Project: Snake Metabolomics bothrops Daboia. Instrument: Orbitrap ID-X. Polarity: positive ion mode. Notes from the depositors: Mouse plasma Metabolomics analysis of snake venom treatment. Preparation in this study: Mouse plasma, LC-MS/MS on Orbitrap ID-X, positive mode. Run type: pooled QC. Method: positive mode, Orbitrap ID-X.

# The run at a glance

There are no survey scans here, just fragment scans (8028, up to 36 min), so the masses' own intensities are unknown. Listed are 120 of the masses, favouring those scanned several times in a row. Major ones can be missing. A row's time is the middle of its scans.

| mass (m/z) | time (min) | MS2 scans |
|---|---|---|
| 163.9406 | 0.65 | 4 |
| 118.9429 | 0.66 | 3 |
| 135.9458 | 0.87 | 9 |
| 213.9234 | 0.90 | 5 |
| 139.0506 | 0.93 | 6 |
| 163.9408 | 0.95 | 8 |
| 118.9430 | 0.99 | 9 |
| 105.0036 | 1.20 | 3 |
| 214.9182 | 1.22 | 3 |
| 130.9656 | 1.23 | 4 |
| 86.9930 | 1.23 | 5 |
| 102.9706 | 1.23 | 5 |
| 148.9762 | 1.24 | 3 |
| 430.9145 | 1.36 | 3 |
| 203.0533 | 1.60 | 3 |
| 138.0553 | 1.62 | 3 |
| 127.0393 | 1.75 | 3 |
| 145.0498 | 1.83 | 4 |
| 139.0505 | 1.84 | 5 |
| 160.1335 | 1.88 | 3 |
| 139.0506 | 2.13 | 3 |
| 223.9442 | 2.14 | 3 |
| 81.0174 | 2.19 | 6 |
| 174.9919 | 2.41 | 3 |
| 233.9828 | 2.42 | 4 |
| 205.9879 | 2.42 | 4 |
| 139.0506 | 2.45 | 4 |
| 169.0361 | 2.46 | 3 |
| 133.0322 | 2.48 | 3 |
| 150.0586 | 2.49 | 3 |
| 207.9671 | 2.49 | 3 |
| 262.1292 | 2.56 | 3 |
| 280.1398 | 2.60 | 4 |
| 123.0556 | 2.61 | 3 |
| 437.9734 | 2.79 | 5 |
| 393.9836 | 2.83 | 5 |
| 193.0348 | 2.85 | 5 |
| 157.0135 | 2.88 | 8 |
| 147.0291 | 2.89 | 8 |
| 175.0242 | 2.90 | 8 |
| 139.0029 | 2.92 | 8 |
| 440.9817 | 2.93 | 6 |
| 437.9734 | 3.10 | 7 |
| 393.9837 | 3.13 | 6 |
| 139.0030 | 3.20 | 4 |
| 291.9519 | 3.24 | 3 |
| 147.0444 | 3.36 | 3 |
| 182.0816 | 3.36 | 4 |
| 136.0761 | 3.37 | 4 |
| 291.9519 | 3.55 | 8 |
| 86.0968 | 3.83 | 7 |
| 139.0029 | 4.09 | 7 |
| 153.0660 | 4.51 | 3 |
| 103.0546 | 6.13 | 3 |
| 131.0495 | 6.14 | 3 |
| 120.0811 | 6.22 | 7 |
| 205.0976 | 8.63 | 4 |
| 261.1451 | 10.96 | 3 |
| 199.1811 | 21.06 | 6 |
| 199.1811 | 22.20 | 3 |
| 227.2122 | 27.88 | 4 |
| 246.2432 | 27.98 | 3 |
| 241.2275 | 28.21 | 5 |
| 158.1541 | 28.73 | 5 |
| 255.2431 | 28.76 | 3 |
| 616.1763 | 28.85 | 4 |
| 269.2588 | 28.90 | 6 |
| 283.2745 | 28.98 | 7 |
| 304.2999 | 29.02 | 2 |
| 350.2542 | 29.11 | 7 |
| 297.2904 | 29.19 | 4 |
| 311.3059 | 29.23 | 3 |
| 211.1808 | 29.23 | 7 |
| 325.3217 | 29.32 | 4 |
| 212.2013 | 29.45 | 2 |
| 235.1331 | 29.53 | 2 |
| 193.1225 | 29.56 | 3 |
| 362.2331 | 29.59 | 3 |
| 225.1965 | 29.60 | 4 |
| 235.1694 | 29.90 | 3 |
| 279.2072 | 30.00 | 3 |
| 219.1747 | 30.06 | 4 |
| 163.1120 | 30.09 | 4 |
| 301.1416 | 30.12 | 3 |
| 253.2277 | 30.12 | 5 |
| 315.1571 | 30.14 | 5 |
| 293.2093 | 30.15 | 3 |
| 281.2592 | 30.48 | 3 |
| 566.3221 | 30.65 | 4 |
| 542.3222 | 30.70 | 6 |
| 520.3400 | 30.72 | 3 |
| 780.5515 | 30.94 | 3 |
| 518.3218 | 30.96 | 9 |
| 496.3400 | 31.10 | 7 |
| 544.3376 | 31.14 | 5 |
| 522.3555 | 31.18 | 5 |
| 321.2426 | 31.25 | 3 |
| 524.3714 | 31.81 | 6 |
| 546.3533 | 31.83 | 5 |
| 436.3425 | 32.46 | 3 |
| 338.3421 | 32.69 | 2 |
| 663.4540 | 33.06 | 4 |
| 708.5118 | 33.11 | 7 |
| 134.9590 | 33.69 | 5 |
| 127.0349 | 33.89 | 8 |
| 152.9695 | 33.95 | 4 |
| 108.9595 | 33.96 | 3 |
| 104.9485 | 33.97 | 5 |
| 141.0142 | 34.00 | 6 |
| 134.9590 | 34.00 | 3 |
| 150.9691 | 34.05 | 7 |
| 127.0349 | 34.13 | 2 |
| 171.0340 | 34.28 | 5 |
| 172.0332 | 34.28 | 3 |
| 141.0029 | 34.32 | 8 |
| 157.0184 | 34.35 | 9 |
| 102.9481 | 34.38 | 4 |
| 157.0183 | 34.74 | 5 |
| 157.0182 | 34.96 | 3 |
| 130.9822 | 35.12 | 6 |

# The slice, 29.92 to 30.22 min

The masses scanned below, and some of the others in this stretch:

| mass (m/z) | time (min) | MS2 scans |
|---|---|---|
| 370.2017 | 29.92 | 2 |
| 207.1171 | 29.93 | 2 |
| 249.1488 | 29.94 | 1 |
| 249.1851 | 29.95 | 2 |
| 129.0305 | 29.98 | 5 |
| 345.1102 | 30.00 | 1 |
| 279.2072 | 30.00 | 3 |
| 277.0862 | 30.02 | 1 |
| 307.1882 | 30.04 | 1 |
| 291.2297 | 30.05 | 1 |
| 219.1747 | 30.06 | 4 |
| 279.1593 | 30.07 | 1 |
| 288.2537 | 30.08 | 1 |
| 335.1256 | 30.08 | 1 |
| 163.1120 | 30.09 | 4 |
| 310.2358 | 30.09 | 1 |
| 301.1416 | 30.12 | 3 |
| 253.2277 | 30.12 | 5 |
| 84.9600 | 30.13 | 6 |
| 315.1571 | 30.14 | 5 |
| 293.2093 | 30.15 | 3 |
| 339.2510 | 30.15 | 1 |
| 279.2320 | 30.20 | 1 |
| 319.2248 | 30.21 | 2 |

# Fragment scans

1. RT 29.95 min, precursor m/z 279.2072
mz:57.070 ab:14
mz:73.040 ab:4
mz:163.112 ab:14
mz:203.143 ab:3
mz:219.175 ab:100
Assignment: Likely formula C16H26N2O2 ([M+H]+, ion C16H27N2O2+). Confidence 0.78.
Chance of each structure for C16H26N2O2 [M+H]+: CN(Cc1cc(C(C)(C)C)c(O)c(C(C)(C)C)c1)N=O (in silico) (0.14); (3,5-ditert-butyl-4-hydroxyphenyl)methylurea, CC(C)(C)c1cc(CNC(N)=O)cc(C(C)(C)C)c1O (0.11); none of these (0.75)
Peaks: 219.175 C15H23O+ loss of CH4N2O; 163.112 C11H15O+ loss of C5H12N2O; 73.040 C2H5N2O+; 57.070 C4H9+

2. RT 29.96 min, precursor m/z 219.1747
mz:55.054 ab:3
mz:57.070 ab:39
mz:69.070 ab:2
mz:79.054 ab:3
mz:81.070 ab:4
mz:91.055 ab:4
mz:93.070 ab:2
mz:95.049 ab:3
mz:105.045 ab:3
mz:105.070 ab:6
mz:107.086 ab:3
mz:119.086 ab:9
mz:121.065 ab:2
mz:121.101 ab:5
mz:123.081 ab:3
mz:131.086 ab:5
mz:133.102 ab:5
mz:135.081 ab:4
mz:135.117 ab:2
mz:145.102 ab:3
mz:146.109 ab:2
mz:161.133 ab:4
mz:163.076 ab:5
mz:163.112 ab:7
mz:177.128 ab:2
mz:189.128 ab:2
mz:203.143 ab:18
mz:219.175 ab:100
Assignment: [M+H-H2O]+ of C15H24O2; best candidate, uncertain: 3,5-Di-tert-butyl-4-hydroxybenzyl alcohol, CC(C)(C)c1cc(CO)cc(C(C)(C)C)c1O. Confidence 0.53.
Chance of each structure: 3,5-Di-tert-butyl-4-hydroxybenzyl alcohol, CC(C)(C)c1cc(CO)cc(C(C)(C)C)c1O as [M+H-H2O]+ (0.53); C=C1C=C(C(C)(C)C)C(=O)C(C(C)(C)C)=C1 as [M+H]+ (0.05); none of these (0.42)
Peaks: 219.175 precursor; 203.143 C14H19O+ loss of CH4; 189.128 C13H17O+ loss of C2H6; 177.128 C12H17O+ loss of C3H6; 163.112 C11H15O+ loss of C4H8; 161.133 C12H17+ loss of C3H6O; 145.102 C11H13+ loss of C4H10O; 135.117 C10H15+ loss of C5H8O; 135.081 C9H11O+ loss of C6H12; 133.102 C10H13+ loss of C5H10O; 131.086 C10H11+ loss of C5H12O; 123.081 C8H11O+ loss of C7H12; 121.101 C9H13+ loss of C6H10O; 121.065 C8H9O+ loss of C7H14; 119.086 C9H11+ loss of C6H12O; 107.086 C8H11+ loss of C7H12O; 105.070 C8H9+ loss of C7H14O; 95.049 C6H7O+ loss of C9H16; 93.070 C7H9+ loss of C8H14O; 91.055 C7H7+ loss of C8H16O; 81.070 C6H9+ loss of C9H14O; 79.054 C6H7+ loss of C9H16O; 69.070 C5H9+ loss of C10H14O; 57.070 C4H9+ loss of C11H14O; 55.054 C4H7+ loss of C11H16O

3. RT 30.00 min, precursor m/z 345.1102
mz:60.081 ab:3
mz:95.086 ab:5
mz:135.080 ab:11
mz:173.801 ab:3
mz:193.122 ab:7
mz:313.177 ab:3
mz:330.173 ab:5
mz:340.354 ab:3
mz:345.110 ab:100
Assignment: No annotation.

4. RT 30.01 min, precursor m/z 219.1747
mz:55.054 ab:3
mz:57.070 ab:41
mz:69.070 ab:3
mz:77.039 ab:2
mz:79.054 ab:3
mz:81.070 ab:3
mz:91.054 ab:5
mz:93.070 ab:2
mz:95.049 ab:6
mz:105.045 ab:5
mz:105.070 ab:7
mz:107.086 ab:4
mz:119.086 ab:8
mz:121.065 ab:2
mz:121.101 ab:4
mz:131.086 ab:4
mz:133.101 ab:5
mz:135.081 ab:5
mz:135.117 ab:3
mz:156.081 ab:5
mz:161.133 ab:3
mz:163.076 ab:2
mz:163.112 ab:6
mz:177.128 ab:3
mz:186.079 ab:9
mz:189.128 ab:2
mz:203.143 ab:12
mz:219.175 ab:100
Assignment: Composition C15H23O+; not identified further. Possibly formed in the source. Confidence 1.00.
Peaks: 219.175 precursor; 203.143 C14H19O+ loss of CH4; 189.128 C13H17O+ loss of C2H6; 177.128 C12H17O+ loss of C3H6; 163.112 C11H15O+ loss of C4H8; 161.133 C12H17+ loss of C3H6O; 135.117 C10H15+ loss of C5H8O; 135.081 C9H11O+ loss of C6H12; 133.101 C10H13+ loss of C5H10O; 131.086 C10H11+ loss of C5H12O; 121.101 C9H13+ loss of C6H10O; 121.065 C8H9O+ loss of C7H14; 119.086 C9H11+ loss of C6H12O; 107.086 C8H11+ loss of C7H12O; 105.070 C8H9+ loss of C7H14O; 95.049 C6H7O+ loss of C9H16; 93.070 C7H9+ loss of C8H14O; 91.054 C7H7+ loss of C8H16O; 81.070 C6H9+ loss of C9H14O; 79.054 C6H7+ loss of C9H16O; 77.039 C6H5+ loss of C9H18O; 69.070 C5H9+ loss of C10H14O; 57.070 C4H9+ loss of C11H14O; 55.054 C4H7+ loss of C11H16O

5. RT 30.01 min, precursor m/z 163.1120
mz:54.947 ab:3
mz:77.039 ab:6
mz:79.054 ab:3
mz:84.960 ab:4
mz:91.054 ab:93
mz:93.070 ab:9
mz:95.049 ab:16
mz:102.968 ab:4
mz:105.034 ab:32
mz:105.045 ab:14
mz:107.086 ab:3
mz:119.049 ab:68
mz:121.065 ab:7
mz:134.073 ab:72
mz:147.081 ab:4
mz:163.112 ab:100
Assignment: Composition C11H15O+; not identified further. Confidence 1.00.
Chance of each structure for C11H14O [M+H]+: 1-(4-propylphenyl)ethanone, CCCc1ccc(C(C)=O)cc1 (0.29); none of these (0.71)
Peaks: 163.112 precursor; 147.081 C10H11O+ loss of CH4; 134.073 C9H10O+•; 121.065 C8H9O+ loss of C3H6; 119.049 C8H7O+ loss of C3H8; 105.034 C7H5O+ loss of C4H10; 95.049 C6H7O+ loss of C5H8; 93.070 C7H9+ loss of C4H6O; 91.054 C7H7+ loss of C4H8O; 77.039 C6H5+ loss of C5H10O

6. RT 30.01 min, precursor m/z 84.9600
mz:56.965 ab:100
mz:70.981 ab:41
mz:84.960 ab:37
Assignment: Likely calcium adduct ion: CaCHO2+. This scan alone may not settle the call. Confidence 0.92.

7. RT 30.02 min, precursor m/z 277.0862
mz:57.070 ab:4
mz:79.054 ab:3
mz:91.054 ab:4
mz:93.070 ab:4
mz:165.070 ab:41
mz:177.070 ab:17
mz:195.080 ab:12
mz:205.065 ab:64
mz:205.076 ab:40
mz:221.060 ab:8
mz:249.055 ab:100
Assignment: Ion formula probably C18H13O3+. Confidence 0.86.
Chance of each structure for C18H14O4 [M+H-H2O]+: 5-ethoxycarbonylphenanthrene-4-carboxylic acid, CCOC(=O)c1cccc2ccc3cccc(C(=O)O)c3c12 (0.33); none of these (0.67)
Peaks: 249.055 C16H9O3+ loss of C2H4; 221.060 C15H9O2+ loss of C3H4O; 205.065 C15H9O+ loss of C3H4O2; 195.080 C14H11O+ loss of C4H2O2; 177.070 C14H9+ loss of C4H4O3; 165.070 C13H9+ loss of C5H4O3

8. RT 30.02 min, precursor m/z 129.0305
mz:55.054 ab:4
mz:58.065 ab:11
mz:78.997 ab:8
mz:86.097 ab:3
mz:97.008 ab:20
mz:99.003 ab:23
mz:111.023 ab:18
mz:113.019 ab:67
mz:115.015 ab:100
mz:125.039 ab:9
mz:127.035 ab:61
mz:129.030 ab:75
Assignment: Likely magnesium adduct ion: MgC6H5N2+. Confidence 0.94.

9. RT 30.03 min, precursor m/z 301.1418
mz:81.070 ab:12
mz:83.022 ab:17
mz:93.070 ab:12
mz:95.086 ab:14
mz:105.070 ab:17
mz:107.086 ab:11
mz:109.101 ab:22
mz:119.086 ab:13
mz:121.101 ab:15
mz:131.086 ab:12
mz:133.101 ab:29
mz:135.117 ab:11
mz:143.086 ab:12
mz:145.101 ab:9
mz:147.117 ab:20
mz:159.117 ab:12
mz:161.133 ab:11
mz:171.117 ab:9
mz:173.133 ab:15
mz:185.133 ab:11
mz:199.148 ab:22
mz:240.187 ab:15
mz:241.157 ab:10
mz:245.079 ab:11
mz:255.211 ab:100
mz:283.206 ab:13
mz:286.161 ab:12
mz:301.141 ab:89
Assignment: Likely formula C16H22O4 ([M+Na]+, ion C16H22NaO4+). Confidence 0.83.
Peaks: 301.141 precursor; 245.079 C12H14NaO4+ loss of C4H8; 199.148 C15H19+ loss of CH3NaO4; 185.133 C14H17+ loss of C2H5NaO4; 173.133 C13H17+ loss of C3H5NaO4; 171.117 C13H15+ loss of C3H7NaO4; 161.133 C12H17+ loss of C4H5NaO4; 159.117 C12H15+ loss of C4H7NaO4; 147.117 C11H15+ loss of C5H7NaO4; 145.101 C11H13+ loss of C5H9NaO4; 143.086 C11H11+ loss of C5H11NaO4; 135.117 C10H15+ loss of C6H7NaO4; 133.101 C10H13+ loss of C6H9NaO4; 131.086 C10H11+ loss of C6H11NaO4; 121.101 C9H13+ loss of C7H9NaO4; 119.086 C9H11+ loss of C7H11NaO4; 109.101 C8H13+ loss of C8H9NaO4; 107.086 C8H11+ loss of C8H11NaO4; 105.070 C8H9+ loss of C8H13NaO4; 95.086 C7H11+; 93.070 C7H9+; 81.070 C6H9+

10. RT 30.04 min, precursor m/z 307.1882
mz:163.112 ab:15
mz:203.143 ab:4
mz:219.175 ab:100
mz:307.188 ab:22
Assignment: Formula candidates: C16H28NaO4+, score 0.13.

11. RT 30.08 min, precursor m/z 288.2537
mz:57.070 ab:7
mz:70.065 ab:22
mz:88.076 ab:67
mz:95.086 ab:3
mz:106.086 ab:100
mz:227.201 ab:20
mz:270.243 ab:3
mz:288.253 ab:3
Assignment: Lauryl diethanolamide, C16H33NO3, [M+H]+, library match (level 2). SMILES CCCCCCCCCCCC(=O)N(CCO)CCO The spectrum does not place double bonds or branches.
Peaks: 288.253 precursor; 270.243 C16H32NO2+ loss of H2O; 227.201 C14H27O2+ loss of C2H7NO; 106.086 C4H12NO2+ loss of C12H22O; 95.086 C7H11+; 88.076 C4H10NO+; 70.065 C4H8N+; 57.070 C4H9+

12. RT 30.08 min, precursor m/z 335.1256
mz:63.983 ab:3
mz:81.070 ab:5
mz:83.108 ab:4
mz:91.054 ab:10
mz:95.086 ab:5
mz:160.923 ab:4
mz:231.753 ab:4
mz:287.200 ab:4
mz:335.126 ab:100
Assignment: Likely formula C19H20O4 ([M+Na]+, ion C19H20NaO4+). Confidence 0.70.
Chance of each structure for C19H20O4 [M+Na]+: Benzyl butyl phthalate, CCCCOC(=O)c1ccccc1C(=O)OCc1ccccc1 (0.33); none of these (0.67)
Peaks: 335.126 precursor; 95.086 C7H11+; 91.054 C7H7+; 81.070 C6H9+

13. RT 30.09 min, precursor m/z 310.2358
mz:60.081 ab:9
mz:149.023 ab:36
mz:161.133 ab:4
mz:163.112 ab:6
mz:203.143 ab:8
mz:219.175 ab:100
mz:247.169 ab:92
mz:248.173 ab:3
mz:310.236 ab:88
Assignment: Comes out with scan 11, and the two masses fit one molecule, C16H33NO3, as [M+H]+ there and [M+Na]+ here. So this ion is probably C16H33NNaO3+.

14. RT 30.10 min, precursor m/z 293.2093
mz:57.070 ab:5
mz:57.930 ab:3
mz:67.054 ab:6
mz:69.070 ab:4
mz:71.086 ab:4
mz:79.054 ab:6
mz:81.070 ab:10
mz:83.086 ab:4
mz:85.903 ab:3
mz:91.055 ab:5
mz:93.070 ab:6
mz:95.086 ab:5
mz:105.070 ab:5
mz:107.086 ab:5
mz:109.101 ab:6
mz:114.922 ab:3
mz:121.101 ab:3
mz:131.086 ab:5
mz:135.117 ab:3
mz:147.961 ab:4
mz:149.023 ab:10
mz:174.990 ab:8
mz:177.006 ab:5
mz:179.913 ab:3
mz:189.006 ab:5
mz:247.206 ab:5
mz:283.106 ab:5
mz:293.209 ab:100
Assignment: Ion formula probably C16H30NaO3+. This scan alone may not settle the call. Confidence 0.74.
Peaks: 293.209 precursor; 135.117 C10H15+; 131.086 C10H11+; 121.101 C9H13+; 109.101 C8H13+ loss of C8H17NaO3; 107.086 C8H11+; 105.070 C8H9+; 95.086 C7H11+ loss of C9H19NaO3; 93.070 C7H9+; 91.055 C7H7+; 83.086 C6H11+; 81.070 C6H9+; 79.054 C6H7+; 71.086 C5H11+; 69.070 C5H9+; 67.054 C5H7+; 57.070 C4H9+

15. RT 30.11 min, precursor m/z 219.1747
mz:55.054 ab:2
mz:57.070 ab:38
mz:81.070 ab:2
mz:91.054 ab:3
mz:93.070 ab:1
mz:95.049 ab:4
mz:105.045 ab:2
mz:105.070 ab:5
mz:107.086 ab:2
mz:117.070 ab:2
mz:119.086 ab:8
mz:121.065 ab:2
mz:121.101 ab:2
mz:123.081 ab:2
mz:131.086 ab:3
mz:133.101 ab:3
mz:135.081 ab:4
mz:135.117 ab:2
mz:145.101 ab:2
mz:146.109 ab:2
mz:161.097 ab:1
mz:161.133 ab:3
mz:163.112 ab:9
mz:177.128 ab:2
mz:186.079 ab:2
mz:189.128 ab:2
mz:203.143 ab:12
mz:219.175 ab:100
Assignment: Composition C15H23O+; not identified further. Possibly formed in the source. Confidence 1.00.
Peaks: 219.175 precursor; 203.143 C14H19O+ loss of CH4; 189.128 C13H17O+ loss of C2H6; 177.128 C12H17O+ loss of C3H6; 163.112 C11H15O+ loss of C4H8; 161.133 C12H17+ loss of C3H6O; 145.101 C11H13+ loss of C4H10O; 135.117 C10H15+ loss of C5H8O; 135.081 C9H11O+ loss of C6H12; 133.101 C10H13+ loss of C5H10O; 131.086 C10H11+ loss of C5H12O; 123.081 C8H11O+ loss of C7H12; 121.101 C9H13+ loss of C6H10O; 121.065 C8H9O+ loss of C7H14; 119.086 C9H11+ loss of C6H12O; 117.070 C9H9+ loss of C6H14O; 107.086 C8H11+ loss of C7H12O; 105.070 C8H9+ loss of C7H14O; 95.049 C6H7O+ loss of C9H16; 91.054 C7H7+ loss of C8H16O; 81.070 C6H9+ loss of C9H14O; 57.070 C4H9+ loss of C11H14O; 55.054 C4H7+ loss of C11H16O

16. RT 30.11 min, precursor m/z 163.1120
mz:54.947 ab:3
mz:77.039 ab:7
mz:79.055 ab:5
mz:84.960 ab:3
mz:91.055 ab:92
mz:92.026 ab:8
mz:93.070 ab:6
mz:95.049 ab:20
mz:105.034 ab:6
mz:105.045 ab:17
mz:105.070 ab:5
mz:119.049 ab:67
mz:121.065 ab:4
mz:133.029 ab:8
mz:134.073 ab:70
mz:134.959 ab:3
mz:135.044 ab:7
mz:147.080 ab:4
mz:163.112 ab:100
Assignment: Composition C11H15O+; not identified further. Confidence 1.00.
Chance of each structure for C11H14O [M+H]+: 1-(4-propylphenyl)ethanone, CCCc1ccc(C(C)=O)cc1 (0.29); none of these (0.71)
Peaks: 163.112 precursor; 147.080 C10H11O+ loss of CH4; 134.073 C9H10O+•; 121.065 C8H9O+ loss of C3H6; 119.049 C8H7O+ loss of C3H8; 105.070 C8H9+ loss of C3H6O; 105.034 C7H5O+ loss of C4H10; 95.049 C6H7O+ loss of C5H8; 93.070 C7H9+ loss of C4H6O; 91.055 C7H7+ loss of C4H8O; 79.055 C6H7+ loss of C5H8O; 77.039 C6H5+ loss of C5H10O

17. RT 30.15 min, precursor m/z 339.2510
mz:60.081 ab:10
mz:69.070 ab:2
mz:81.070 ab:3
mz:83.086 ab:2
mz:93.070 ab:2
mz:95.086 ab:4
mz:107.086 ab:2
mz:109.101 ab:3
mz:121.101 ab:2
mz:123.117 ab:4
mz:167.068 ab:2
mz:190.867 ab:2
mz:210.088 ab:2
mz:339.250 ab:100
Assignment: No annotation.

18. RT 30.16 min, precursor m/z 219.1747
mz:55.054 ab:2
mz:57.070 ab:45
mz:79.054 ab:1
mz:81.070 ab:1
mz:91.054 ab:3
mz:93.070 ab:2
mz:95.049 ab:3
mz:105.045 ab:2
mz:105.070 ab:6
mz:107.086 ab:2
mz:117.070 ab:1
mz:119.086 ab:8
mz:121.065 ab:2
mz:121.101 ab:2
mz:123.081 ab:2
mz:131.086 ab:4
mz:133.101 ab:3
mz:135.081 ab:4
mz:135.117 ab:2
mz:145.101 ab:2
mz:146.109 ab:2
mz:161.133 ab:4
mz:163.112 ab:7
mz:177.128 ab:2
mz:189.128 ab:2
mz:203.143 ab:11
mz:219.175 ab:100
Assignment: Composition C15H23O+; not identified further. Confidence 1.00. Likely class: Benzene and substituted derivatives.
Peaks: 219.175 precursor; 203.143 C14H19O+ loss of CH4; 189.128 C13H17O+ loss of C2H6; 177.128 C12H17O+ loss of C3H6; 163.112 C11H15O+ loss of C4H8; 161.133 C12H17+ loss of C3H6O; 135.117 C10H15+ loss of C5H8O; 135.081 C9H11O+ loss of C6H12; 133.101 C10H13+ loss of C5H10O; 131.086 C10H11+ loss of C5H12O; 123.081 C8H11O+ loss of C7H12; 119.086 C9H11+ loss of C6H12O; 107.086 C8H11+ loss of C7H12O; 105.070 C8H9+ loss of C7H14O; 95.049 C6H7O+ loss of C9H16; 93.070 C7H9+ loss of C8H14O; 91.054 C7H7+ loss of C8H16O; 57.070 C4H9+ loss of C11H14O

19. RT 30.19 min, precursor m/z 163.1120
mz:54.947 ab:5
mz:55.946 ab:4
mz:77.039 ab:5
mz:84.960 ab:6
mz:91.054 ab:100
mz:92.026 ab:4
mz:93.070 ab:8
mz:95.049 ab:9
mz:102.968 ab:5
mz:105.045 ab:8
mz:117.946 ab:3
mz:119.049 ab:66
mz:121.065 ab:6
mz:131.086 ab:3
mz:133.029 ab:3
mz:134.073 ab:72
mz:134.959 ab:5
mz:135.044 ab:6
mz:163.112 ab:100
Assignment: Composition C11H15O+; not identified further. Confidence 1.00.
Chance of each structure for C11H14O [M+H]+: 1-(4-propylphenyl)ethanone, CCCc1ccc(C(C)=O)cc1 (0.47); none of these (0.53)
Peaks: 163.112 precursor; 134.073 C9H10O+•; 121.065 C8H9O+ loss of C3H6; 119.049 C8H7O+ loss of C3H8; 95.049 C6H7O+ loss of C5H8; 93.070 C7H9+ loss of C4H6O; 91.054 C7H7+ loss of C4H8O; 77.039 C6H5+ loss of C5H10O

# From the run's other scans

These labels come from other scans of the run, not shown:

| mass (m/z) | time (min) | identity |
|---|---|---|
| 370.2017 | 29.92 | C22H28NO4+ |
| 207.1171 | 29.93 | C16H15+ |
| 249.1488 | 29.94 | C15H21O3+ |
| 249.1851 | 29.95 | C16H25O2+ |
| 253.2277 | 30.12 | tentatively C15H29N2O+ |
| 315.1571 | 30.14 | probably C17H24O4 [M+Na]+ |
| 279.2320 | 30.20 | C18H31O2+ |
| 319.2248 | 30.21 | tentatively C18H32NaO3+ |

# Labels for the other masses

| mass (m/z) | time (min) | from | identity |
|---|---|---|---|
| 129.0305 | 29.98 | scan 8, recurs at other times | probably a magnesium adduct ion (perhaps background, or a peak's tail) |
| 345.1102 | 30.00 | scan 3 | unlabelled |
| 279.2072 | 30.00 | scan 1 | probably C16H26N2O2 [M+H]+ |
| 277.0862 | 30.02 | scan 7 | tentatively C18H13O3+ |
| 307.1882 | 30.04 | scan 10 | unlabelled |
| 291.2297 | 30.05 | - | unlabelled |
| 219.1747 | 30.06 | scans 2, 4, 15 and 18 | tentatively 3,5-Di-tert-butyl-4-hydroxybenzyl alcohol, C15H24O2 [M+H-H2O]+, usually a lab contaminant |
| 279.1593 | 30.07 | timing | probably [M+H]+ of the molecule that gives 301.1416 (C16H22O4) |
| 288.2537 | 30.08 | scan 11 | putatively Lauryl diethanolamide or an isomer, C16H33NO3 [M+H]+, usually a lab contaminant |
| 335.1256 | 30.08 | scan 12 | probably C19H20O4 [M+Na]+ |
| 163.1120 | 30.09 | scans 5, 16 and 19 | C11H15O+ |
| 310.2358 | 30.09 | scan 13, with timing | probably [M+Na]+ of the molecule that gives 288.2537 (putatively Lauryl diethanolamide or an isomer), usually a lab contaminant |
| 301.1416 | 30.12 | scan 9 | probably C16H22O4 [M+Na]+ |
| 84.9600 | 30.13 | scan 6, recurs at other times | probably a calcium adduct ion (perhaps background, or a peak's tail) |
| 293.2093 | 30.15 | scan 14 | tentatively C16H30NaO3+ |
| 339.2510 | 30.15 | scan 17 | unlabelled |

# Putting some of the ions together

- At 30.08 min, 2 masses probably come from one molecule, putatively Lauryl diethanolamide or an isomer (C16H33NO3), usually a lab contaminant: 288.2537 [M+H]+ and 310.2358 [M+Na]+.
- At 30.12 min, 2 masses probably come from one molecule, C16H22O4: 301.1416 [M+Na]+ and 279.1593 [M+H]+.